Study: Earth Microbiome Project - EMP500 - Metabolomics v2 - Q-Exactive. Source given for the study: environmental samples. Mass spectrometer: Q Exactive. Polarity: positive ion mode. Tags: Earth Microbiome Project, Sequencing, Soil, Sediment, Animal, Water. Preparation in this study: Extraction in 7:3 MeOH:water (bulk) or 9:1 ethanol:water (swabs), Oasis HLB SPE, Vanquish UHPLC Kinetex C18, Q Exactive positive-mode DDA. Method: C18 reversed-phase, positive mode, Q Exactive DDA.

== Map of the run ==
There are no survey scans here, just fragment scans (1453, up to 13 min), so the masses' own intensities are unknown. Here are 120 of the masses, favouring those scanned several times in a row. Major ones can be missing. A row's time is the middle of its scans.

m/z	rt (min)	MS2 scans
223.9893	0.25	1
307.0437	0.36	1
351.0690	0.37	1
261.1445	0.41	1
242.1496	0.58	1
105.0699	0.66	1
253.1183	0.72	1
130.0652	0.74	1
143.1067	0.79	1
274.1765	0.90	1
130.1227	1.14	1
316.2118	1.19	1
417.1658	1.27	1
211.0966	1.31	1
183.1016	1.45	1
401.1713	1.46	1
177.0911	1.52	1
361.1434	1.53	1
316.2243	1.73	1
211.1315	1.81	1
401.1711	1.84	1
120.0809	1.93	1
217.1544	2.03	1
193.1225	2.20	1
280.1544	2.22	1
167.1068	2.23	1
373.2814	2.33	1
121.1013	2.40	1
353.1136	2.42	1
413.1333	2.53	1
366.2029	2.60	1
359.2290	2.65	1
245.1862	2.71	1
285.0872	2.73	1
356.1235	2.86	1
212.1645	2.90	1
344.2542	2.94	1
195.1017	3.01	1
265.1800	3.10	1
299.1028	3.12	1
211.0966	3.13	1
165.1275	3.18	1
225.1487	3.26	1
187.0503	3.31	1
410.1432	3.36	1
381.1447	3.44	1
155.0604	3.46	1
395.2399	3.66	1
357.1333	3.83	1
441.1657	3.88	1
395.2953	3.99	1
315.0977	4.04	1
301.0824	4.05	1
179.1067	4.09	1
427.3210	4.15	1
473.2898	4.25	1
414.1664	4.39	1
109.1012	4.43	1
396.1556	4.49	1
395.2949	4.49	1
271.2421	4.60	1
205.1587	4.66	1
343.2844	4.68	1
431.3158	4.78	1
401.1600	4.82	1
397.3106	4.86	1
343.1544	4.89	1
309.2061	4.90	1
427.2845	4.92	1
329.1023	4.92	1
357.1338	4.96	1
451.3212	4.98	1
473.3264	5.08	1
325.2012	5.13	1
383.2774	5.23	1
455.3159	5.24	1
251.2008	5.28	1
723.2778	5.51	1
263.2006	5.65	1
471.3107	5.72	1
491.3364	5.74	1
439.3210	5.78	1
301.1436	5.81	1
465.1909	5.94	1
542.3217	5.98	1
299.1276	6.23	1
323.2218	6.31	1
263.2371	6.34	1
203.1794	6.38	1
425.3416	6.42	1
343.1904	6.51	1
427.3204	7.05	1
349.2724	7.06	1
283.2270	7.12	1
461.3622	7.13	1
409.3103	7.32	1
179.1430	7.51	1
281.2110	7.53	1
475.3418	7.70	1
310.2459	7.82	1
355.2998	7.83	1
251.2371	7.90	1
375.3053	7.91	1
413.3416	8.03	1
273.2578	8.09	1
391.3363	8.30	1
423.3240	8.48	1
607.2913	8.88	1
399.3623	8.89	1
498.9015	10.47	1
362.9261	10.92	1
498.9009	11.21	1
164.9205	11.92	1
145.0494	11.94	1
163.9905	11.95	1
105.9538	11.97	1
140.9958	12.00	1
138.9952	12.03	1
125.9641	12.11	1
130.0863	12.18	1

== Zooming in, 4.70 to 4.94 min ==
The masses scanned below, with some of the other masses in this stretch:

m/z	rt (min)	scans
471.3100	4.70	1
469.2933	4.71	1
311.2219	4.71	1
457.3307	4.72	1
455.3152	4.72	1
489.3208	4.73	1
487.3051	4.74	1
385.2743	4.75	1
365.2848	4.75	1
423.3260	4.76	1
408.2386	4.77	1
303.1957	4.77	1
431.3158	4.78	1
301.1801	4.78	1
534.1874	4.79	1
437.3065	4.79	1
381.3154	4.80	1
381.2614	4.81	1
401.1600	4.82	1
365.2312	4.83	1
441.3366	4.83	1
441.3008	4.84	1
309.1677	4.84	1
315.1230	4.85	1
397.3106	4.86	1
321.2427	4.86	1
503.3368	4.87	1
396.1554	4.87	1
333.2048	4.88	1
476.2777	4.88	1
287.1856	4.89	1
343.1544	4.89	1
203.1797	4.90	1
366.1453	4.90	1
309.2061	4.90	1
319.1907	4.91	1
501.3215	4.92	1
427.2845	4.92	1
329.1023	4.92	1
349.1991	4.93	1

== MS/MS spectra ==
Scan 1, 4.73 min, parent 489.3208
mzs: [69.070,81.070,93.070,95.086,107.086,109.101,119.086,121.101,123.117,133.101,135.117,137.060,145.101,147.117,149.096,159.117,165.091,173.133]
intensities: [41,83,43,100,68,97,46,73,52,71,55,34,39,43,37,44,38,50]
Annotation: Composition C29H45O6+; not identified further. This ion alone may not settle the call.
Annotated peaks: 69.070 C5H9+; 81.070 C6H9+; 93.070 C7H9+; 95.086 C7H11+; 107.086 C8H11+; 109.101 C8H13+; 119.086 C9H11+; 123.117 C9H15+; 137.060 C8H9O2+; 149.096 C10H13O+; 159.117 C12H15+; 165.091 C10H13O2+; 173.133 C13H17+

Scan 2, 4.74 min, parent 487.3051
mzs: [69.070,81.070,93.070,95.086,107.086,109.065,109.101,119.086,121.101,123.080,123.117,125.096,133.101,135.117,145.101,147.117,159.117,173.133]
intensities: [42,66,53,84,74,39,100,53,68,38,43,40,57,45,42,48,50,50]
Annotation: Best ion formula, uncertain: C29H43O6+.
Annotated peaks: 69.070 C5H9+; 81.070 C6H9+; 93.070 C7H9+; 95.086 C7H11+; 107.086 C8H11+; 109.065 C7H9O+; 109.101 C8H13+; 119.086 C9H11+; 123.080 C8H11O+; 123.117 C9H15+; 125.096 C8H13O+; 159.117 C12H15+; 173.133 C13H17+

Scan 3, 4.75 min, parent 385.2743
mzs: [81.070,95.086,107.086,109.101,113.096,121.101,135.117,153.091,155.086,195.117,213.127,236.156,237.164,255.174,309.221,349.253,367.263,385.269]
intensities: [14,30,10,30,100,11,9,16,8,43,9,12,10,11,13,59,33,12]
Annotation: Composition C25H37O3+; not identified further.
Annotated peaks: 81.070 C6H9+; 95.086 C7H11+; 107.086 C8H11+; 109.101 C8H13+; 113.096 C7H13O+; 153.091 C9H13O2+; 155.086 C12H11+; 195.117 C15H15+; 213.127 C15H17O+; 236.156 C18H20+•; 237.164 C18H21+; 255.174 C18H23O+; 309.221 C22H29O+; 349.253 C25H33O+; 367.263 C25H35O2+

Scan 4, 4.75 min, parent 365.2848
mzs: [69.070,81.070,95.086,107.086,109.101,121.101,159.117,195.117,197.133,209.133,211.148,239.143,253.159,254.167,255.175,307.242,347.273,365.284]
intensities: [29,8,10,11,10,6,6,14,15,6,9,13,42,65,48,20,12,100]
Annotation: Precursor ion composition C26H37O+; no structure assigned.
Annotated peaks: 69.070 C5H9+; 81.070 C6H9+; 95.086 C7H11+; 107.086 C8H11+; 109.101 C8H13+; 159.117 C12H15+; 195.117 C15H15+; 197.133 C15H17+; 209.133 C16H17+; 211.148 C16H19+; 239.143 C17H19O+; 253.159 C18H21O+; 254.167 C18H22O+•; 255.175 C18H23O+; 307.242 C23H31+; 347.273 C26H35+; 365.284 precursor

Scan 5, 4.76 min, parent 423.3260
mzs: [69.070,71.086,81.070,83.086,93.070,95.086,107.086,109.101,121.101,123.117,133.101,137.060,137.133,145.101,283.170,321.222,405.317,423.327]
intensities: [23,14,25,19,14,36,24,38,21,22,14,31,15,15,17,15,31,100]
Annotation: Likely formula C29H46O4 ([M+H-2H2O]+, ion C29H43O2+).
Annotated peaks: 69.070 C5H9+; 71.086 C5H11+; 81.070 C6H9+; 83.086 C6H11+; 93.070 C7H9+; 95.086 C7H11+; 107.086 C8H11+; 109.101 C8H13+; 123.117 C9H15+; 137.060 C8H9O2+; 137.133 C10H17+; 283.170 C19H23O2+; 321.222 C23H29O+; 423.327 precursor

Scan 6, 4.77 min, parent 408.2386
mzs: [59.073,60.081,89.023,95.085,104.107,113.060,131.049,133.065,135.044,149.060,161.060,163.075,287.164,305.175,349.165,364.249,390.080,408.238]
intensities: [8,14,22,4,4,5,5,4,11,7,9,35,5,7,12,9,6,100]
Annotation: Likely formula C22H34NO6 ([M]+, ion C22H34NO6+).
Annotated peaks: 60.081 C3H10N+; 89.023 C3H5O3+; 95.085 C7H11+; 104.107 C5H14NO+; 113.060 C6H9O2+; 131.049 C9H7O+; 133.065 C9H9O+; 135.044 C8H7O2+; 149.060 C9H9O2+; 161.060 C10H9O2+; 163.075 C10H11O2+; 287.164 C18H23O3+; 305.175 C18H25O4+; 349.165 C19H25O6+; 364.249 C21H34NO4+; 408.238 precursor

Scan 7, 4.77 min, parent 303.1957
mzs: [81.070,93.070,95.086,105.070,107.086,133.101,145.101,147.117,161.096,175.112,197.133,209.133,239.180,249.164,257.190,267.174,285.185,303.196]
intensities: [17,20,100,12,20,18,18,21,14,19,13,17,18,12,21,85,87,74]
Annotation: Composition C19H27O3+; not identified further.
Chance of each structure for C19H26O3 [M+H]+: CC12CCC3C(CC(=O)C4CC(=O)CCC43C)C1CCC2=O: 5%; CC12CCC3C(CC(=O)C45OC4CCCC35C)C1CCC2=O: 5%; CC12CCC3C(CCC4CC(=O)C(=O)CC43C)C1CCC2=O: 3%; something else: 87%
Annotated peaks: 81.070 C6H9+; 93.070 C7H9+; 95.086 C7H11+; 105.070 C8H9+; 107.086 C8H11+; 161.096 C11H13O+; 175.112 C12H15O+; 197.133 C15H17+; 209.133 C16H17+; 239.180 C18H23+; 249.164 C19H21+; 257.190 C18H25O+; 267.174 C19H23O+; 285.185 C19H25O2+; 303.196 precursor

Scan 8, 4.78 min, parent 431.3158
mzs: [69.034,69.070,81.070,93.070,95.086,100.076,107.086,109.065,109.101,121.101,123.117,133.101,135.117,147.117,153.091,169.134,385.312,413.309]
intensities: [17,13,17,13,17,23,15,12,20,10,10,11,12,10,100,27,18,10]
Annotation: Composition C27H43O4+; not identified further.
Annotated peaks: 69.034 C4H5O+; 69.070 C5H9+; 81.070 C6H9+; 93.070 C7H9+; 95.086 C7H11+; 107.086 C8H11+; 109.065 C7H9O+; 109.101 C8H13+; 123.117 C9H15+; 153.091 C9H13O2+; 385.312 C26H41O2+

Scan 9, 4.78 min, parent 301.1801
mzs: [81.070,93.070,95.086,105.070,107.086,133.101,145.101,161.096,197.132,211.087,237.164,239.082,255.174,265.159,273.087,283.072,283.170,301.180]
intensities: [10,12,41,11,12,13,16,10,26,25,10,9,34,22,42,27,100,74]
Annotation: Composition C19H25O3+; not identified further.
Chance of each structure: CC12CCC3C(CC(=O)C45OC4C(O)CCC35C)C1CCC2=O as [M+H-H2O]+: 7%; CC12CCC3C(CC(=O)C4=CCCCC43C=O)C1CCC2=O as [M+H]+: 6%; Androst-4-ene-3, 6, 17-trione, CC12CCC3C(CC(=O)C4=CC(=O)CCC43C)C1CCC2=O as [M+H]+: 3%; CC12CCC3C(C(=O)C(=O)C4CC(O)CCC43C)C1CCC2=O as [M+H-H2O]+: 3%; something else: 81%
Annotated peaks: 81.070 C6H9+; 93.070 C7H9+; 95.086 C7H11+; 105.070 C8H9+; 107.086 C8H11+; 161.096 C11H13O+; 197.132 C15H17+; 237.164 C18H21+; 255.174 C18H23O+; 265.159 C19H21O+; 283.170 C19H23O2+; 301.180 precursor

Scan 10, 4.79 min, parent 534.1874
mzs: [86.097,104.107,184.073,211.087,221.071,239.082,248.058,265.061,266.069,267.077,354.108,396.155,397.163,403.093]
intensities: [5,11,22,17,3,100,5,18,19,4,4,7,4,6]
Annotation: Formula candidates: C28H28N3O8+ 0.32. Small ions: 104.107 C5H14NO+.

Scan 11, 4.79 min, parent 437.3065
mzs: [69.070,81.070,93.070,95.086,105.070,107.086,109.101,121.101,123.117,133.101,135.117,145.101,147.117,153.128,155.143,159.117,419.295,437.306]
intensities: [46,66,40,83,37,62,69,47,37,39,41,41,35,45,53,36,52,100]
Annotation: Losses from the precursor: H2O to 419.295. Small ions: 159.117 C12H15+, 155.143 C10H19O+, 153.128 C10H17O+, 123.117 C9H15+, 109.101 C8H13+, 107.086 C8H11+, 105.070 C8H9+, 95.086 C7H11+, 93.070 C7H9+, 81.070 C6H9+, 69.070 C5H9+.

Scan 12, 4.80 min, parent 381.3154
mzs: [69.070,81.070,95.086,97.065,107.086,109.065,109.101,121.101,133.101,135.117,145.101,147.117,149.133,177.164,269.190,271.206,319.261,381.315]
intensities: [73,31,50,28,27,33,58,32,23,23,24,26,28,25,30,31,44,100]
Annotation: Best ion formula, uncertain: C27H41O+.
Annotated peaks: 69.070 C5H9+; 81.070 C6H9+; 95.086 C7H11+; 97.065 C6H9O+; 107.086 C8H11+; 109.065 C7H9O+; 109.101 C8H13+; 149.133 C11H17+; 177.164 C13H21+; 269.190 C19H25O+; 271.206 C19H27O+; 381.315 precursor

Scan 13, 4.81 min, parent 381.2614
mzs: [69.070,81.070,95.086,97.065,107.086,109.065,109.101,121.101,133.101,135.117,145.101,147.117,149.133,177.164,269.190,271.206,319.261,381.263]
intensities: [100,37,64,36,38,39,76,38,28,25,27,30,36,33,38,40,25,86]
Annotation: Formula candidates: C20H38NaO5+ 0.11. Small ions: 149.133 C11H17+, 109.101 C8H13+, 109.065 C7H9O+, 107.086 C8H11+, 97.065 C6H9O+, 95.086 C7H11+, 81.070 C6H9+, 69.070 C5H9+.

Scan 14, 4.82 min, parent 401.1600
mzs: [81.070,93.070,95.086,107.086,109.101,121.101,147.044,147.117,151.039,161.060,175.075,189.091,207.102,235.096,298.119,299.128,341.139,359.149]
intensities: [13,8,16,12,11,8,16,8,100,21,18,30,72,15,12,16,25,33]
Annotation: Best ion formula, uncertain: C22H25O7+.
Annotated peaks: 81.070 C6H9+; 93.070 C7H9+; 95.086 C7H11+; 107.086 C8H11+; 109.101 C8H13+; 147.044 C9H7O2+; 151.039 C8H7O3+; 161.060 C10H9O2+; 175.075 C11H11O2+; 189.091 C12H13O2+; 207.102 C12H15O3+; 235.096 C13H15O4+; 298.119 C18H18O4+•; 299.128 C18H19O4+; 341.139 C20H21O5+; 359.149 C20H23O6+

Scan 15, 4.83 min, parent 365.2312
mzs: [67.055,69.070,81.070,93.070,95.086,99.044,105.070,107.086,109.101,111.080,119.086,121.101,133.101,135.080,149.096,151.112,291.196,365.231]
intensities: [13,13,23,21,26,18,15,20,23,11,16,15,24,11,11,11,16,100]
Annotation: Composition C21H33O5+; not identified further. A better scan would help confirm this.
Annotated peaks: 67.055 C5H7+; 69.070 C5H9+; 81.070 C6H9+; 93.070 C7H9+; 95.086 C7H11+; 99.044 C5H7O2+; 105.070 C8H9+; 107.086 C8H11+; 109.101 C8H13+; 111.080 C7H11O+; 119.086 C9H11+; 135.080 C9H11O+; 149.096 C10H13O+; 151.112 C10H15O+; 291.196 C18H27O3+; 365.231 precursor

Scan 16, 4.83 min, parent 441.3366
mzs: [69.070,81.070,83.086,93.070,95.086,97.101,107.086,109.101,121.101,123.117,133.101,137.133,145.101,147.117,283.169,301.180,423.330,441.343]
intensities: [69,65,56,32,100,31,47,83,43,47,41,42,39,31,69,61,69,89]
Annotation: Elutes with scan 5, and the two masses fit one molecule, C29H46O4, as [M+H-2H2O]+ there and [M+H-H2O]+ here. Going by this scan only: Small ions: 137.133 C10H17+, 123.117 C9H15+, 109.101 C8H13+, 107.086 C8H11+, 97.101 C7H13+, 95.086 C7H11+, 93.070 C7H9+, 83.086 C6H11+, 81.070 C6H9+, 69.070 C5H9+.

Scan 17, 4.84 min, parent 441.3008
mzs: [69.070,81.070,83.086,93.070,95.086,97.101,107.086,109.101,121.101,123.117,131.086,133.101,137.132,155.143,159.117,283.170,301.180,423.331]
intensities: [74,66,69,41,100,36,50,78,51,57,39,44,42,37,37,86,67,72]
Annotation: Composition C28H41O4+; not identified further.
Annotated peaks: 69.070 C5H9+; 81.070 C6H9+; 83.086 C6H11+; 93.070 C7H9+; 95.086 C7H11+; 97.101 C7H13+; 107.086 C8H11+; 109.101 C8H13+; 123.117 C9H15+; 131.086 C10H11+; 137.132 C10H17+; 155.143 C10H19O+; 159.117 C12H15+; 283.170 C19H23O2+; 301.180 C19H25O3+

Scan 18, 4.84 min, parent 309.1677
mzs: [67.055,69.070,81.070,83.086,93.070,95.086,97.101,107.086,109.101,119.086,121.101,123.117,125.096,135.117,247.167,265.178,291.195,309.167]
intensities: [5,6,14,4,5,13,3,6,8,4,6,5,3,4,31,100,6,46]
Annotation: Best ion formula, uncertain: C15H26NaO5+.
Annotated peaks: 67.055 C5H7+; 69.070 C5H9+; 81.070 C6H9+; 83.086 C6H11+; 93.070 C7H9+; 95.086 C7H11+; 107.086 C8H11+; 109.101 C8H13+; 123.117 C9H15+; 247.167 C14H24NaO2+; 265.178 C14H26NaO3+; 309.167 precursor

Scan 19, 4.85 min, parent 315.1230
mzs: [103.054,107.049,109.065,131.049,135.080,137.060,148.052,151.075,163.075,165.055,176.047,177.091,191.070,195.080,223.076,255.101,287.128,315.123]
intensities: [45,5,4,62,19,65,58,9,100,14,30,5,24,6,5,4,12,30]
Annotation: Likely formula C18H18O5 ([M+H]+, ion C18H19O5+).
Annotated peaks: 103.054 C8H7+; 107.049 C7H7O+; 131.049 C9H7O+; 135.080 C9H11O+; 137.060 C8H9O2+; 148.052 C9H8O2+•; 151.075 C9H11O2+; 163.075 C10H11O2+; 165.055 C9H9O3+; 176.047 C10H8O3+•; 177.091 C11H13O2+; 191.070 C11H11O3+; 195.080 C14H11O+; 223.076 C15H11O2+; 255.101 C16H15O3+; 287.128 C17H19O4+; 315.123 precursor

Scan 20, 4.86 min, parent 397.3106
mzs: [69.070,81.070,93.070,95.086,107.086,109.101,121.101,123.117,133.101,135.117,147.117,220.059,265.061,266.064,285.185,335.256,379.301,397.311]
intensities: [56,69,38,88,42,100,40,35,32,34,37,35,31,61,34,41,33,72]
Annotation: Composition C27H41O2+; not identified further.
Annotated peaks: 69.070 C5H9+; 81.070 C6H9+; 93.070 C7H9+; 95.086 C7H11+; 107.086 C8H11+; 109.101 C8H13+; 123.117 C9H15+; 285.185 C19H25O2+; 379.301 C27H39O+; 397.311 precursor

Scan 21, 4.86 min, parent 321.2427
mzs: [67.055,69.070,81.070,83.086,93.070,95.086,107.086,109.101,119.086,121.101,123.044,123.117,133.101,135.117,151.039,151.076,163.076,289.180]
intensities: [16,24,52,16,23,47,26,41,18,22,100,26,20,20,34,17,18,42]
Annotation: Likely formula C20H32O3 ([M+H]+, ion C20H33O3+).
Annotated peaks: 67.055 C5H7+; 69.070 C5H9+; 81.070 C6H9+; 83.086 C6H11+; 93.070 C7H9+; 95.086 C7H11+; 107.086 C8H11+; 109.101 C8H13+; 119.086 C9H11+; 123.044 C7H7O2+; 123.117 C9H15+; 151.039 C8H7O3+; 151.076 C9H11O2+; 163.076 C10H11O2+

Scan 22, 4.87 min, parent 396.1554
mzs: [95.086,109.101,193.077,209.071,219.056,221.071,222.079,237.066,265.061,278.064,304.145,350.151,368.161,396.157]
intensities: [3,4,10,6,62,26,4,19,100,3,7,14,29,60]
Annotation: Likely formula C21H21N3O5 ([M+H]+, ion C21H22N3O5+).
Annotated peaks: 109.101 C8H13+; 193.077 C13H9N2+; 209.071 C13H9N2O+; 221.071 C14H9N2O+; 237.066 C14H9N2O2+; 265.061 C15H9N2O3+; 304.145 C19H18N3O+; 350.151 C20H20N3O3+; 368.161 C20H22N3O4+; 396.157 precursor

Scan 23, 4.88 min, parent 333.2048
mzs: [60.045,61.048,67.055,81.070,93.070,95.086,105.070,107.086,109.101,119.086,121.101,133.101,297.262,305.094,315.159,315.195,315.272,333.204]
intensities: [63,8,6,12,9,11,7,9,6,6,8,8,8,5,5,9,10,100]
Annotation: Losses from the precursor: H2O to 315.195. Small ions: 119.086 C9H11+, 109.101 C8H13+, 107.086 C8H11+, 105.070 C8H9+, 95.086 C7H11+, 93.070 C7H9+, 81.070 C6H9+, 67.055 C5H7+, 60.045 C2H6NO+.

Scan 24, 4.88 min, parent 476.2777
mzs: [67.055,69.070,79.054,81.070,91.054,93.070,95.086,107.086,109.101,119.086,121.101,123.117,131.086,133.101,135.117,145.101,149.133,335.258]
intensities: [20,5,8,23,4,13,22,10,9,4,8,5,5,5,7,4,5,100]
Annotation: LPE 18:3, C23H42NO7P, [M+H]+; lysophosphatidylethanolamine by its class-specific fragments. The chain is known only by its carbons and double bonds.
Annotated peaks: 67.055 C5H7+; 69.070 C5H9+; 79.054 C6H7+; 81.070 C6H9+; 91.054 C7H7+; 93.070 C7H9+; 95.086 C7H11+; 107.086 C8H11+; 109.101 C8H13+; 119.086 C9H11+; 123.117 C9H15+; 131.086 C10H11+; 149.133 C11H17+; 335.258 C21H35O3+

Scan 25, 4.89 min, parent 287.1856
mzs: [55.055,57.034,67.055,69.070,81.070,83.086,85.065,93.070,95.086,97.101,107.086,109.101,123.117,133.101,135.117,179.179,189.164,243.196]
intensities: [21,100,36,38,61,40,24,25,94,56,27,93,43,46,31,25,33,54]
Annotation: Best ion formula, uncertain: C15H27O5+.
Annotated peaks: 55.055 C4H7+; 57.034 C3H5O+; 67.055 C5H7+; 69.070 C5H9+; 81.070 C6H9+; 83.086 C6H11+; 85.065 C5H9O+; 93.070 C7H9+; 95.086 C7H11+; 97.101 C7H13+; 107.086 C8H11+; 109.101 C8H13+; 123.117 C9H15+; 179.179 C13H23+; 189.164 C14H21+; 243.196 C14H27O3+

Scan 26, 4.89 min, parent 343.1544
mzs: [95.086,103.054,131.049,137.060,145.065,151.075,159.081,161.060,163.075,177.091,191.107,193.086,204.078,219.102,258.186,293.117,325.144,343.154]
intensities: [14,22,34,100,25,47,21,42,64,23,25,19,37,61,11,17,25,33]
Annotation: Composition C20H23O5+; not identified further.
Annotated peaks: 95.086 C7H11+; 103.054 C8H7+; 131.049 C9H7O+; 137.060 C8H9O2+; 145.065 C10H9O+; 151.075 C9H11O2+; 159.081 C11H11O+; 161.060 C10H9O2+; 163.075 C10H11O2+; 177.091 C11H13O2+; 191.107 C12H15O2+; 193.086 C11H13O3+; 204.078 C12H12O3+•; 219.102 C13H15O3+; 293.117 C19H17O3+; 325.144 C20H21O4+; 343.154 precursor

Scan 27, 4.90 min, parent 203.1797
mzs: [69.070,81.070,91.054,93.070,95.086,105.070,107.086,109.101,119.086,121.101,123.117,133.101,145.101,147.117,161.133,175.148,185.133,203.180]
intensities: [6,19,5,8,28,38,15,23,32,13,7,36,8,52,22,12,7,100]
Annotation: Composition C15H23+; not identified further.
Annotated peaks: 69.070 C5H9+; 81.070 C6H9+; 91.054 C7H7+; 93.070 C7H9+; 95.086 C7H11+; 105.070 C8H9+; 107.086 C8H11+; 109.101 C8H13+; 119.086 C9H11+; 123.117 C9H15+; 161.133 C12H17+; 175.148 C13H19+; 203.180 precursor

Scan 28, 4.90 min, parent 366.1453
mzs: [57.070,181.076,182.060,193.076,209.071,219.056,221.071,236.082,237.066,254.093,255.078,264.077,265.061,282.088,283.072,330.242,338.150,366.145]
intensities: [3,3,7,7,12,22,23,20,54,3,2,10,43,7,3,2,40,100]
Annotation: Likely formula C20H19N3O4 ([M+H]+, ion C20H20N3O4+).
Chance of each structure for C20H19N3O4 [M+H]+: Cc1ccnc(N2C(=O)c3ccc(C(=O)NCC4CCCO4)cc3C2=O)c1: 6%; O=C(NCC1CCCO1)c1cc(O)c2c3n(nc2c1)-c1ccccc1CO3 (in silico): 6%; O=C(NCC1CCCO1)c1ccc2c3n(nc2c1)-c1c(O)cccc1CO3 (in silico): 5%; O=C1C(=O)N(CC2CCCO2)C(c2cccnc2)C1=C(O)c1ccncc1: 4%; something else: 79%
Annotated peaks: 57.070 C4H9+; 181.076 C12H9N2+; 182.060 C12H8NO+; 193.076 C13H9N2+; 209.071 C13H9N2O+; 221.071 C14H9N2O+; 236.082 C14H10N3O+; 237.066 C14H9N2O2+; 254.093 C14H12N3O2+; 264.077 C15H10N3O2+; 265.061 C15H9N2O3+; 282.088 C15H12N3O3+; 283.072 C15H11N2O4+; 338.150 C19H20N3O3+; 366.145 precursor

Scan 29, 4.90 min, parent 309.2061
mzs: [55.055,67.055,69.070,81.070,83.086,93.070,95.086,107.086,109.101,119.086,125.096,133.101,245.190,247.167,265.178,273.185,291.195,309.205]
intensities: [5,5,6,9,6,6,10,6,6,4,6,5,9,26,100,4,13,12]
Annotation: Composition C18H29O4+; not identified further. A better scan would help confirm this.

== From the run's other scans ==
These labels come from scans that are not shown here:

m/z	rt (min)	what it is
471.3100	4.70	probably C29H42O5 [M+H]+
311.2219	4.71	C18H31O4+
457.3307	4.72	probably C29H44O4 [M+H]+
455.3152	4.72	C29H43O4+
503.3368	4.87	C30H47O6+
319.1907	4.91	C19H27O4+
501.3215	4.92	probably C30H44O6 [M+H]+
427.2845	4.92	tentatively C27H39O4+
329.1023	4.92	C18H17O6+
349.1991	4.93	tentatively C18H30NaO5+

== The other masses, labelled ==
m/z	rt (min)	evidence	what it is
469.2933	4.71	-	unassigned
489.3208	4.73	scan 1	probably C29H45O6+
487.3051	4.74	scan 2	tentatively C29H43O6+
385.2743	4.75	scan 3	C25H37O3+
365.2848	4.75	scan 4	C26H37O+
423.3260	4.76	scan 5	probably C29H46O4 [M+H-2H2O]+
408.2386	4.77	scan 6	probably C22H34NO6 [M]+
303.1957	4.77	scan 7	C19H27O3+
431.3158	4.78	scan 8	C27H43O4+
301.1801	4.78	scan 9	C19H25O3+
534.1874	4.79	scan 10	unassigned
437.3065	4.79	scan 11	unassigned
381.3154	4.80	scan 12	tentatively C27H41O+
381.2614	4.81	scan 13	unassigned
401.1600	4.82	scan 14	tentatively C22H25O7+
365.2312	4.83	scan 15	probably C21H33O5+
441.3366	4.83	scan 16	unassigned
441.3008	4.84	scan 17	C28H41O4+
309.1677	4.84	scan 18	tentatively C15H26NaO5+
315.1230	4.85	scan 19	probably C18H18O5 [M+H]+
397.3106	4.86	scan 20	C27H41O2+
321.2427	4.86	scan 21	probably C20H32O3 [M+H]+
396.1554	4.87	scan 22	probably C21H21N3O5 [M+H]+
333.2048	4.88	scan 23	unassigned
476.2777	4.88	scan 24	LPE 18:3, C23H42NO7P [M+H]+
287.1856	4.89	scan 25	tentatively C15H27O5+
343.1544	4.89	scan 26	C20H23O5+
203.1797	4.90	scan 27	C15H23+
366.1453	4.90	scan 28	probably C20H19N3O4 [M+H]+
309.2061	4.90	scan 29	probably C18H29O4+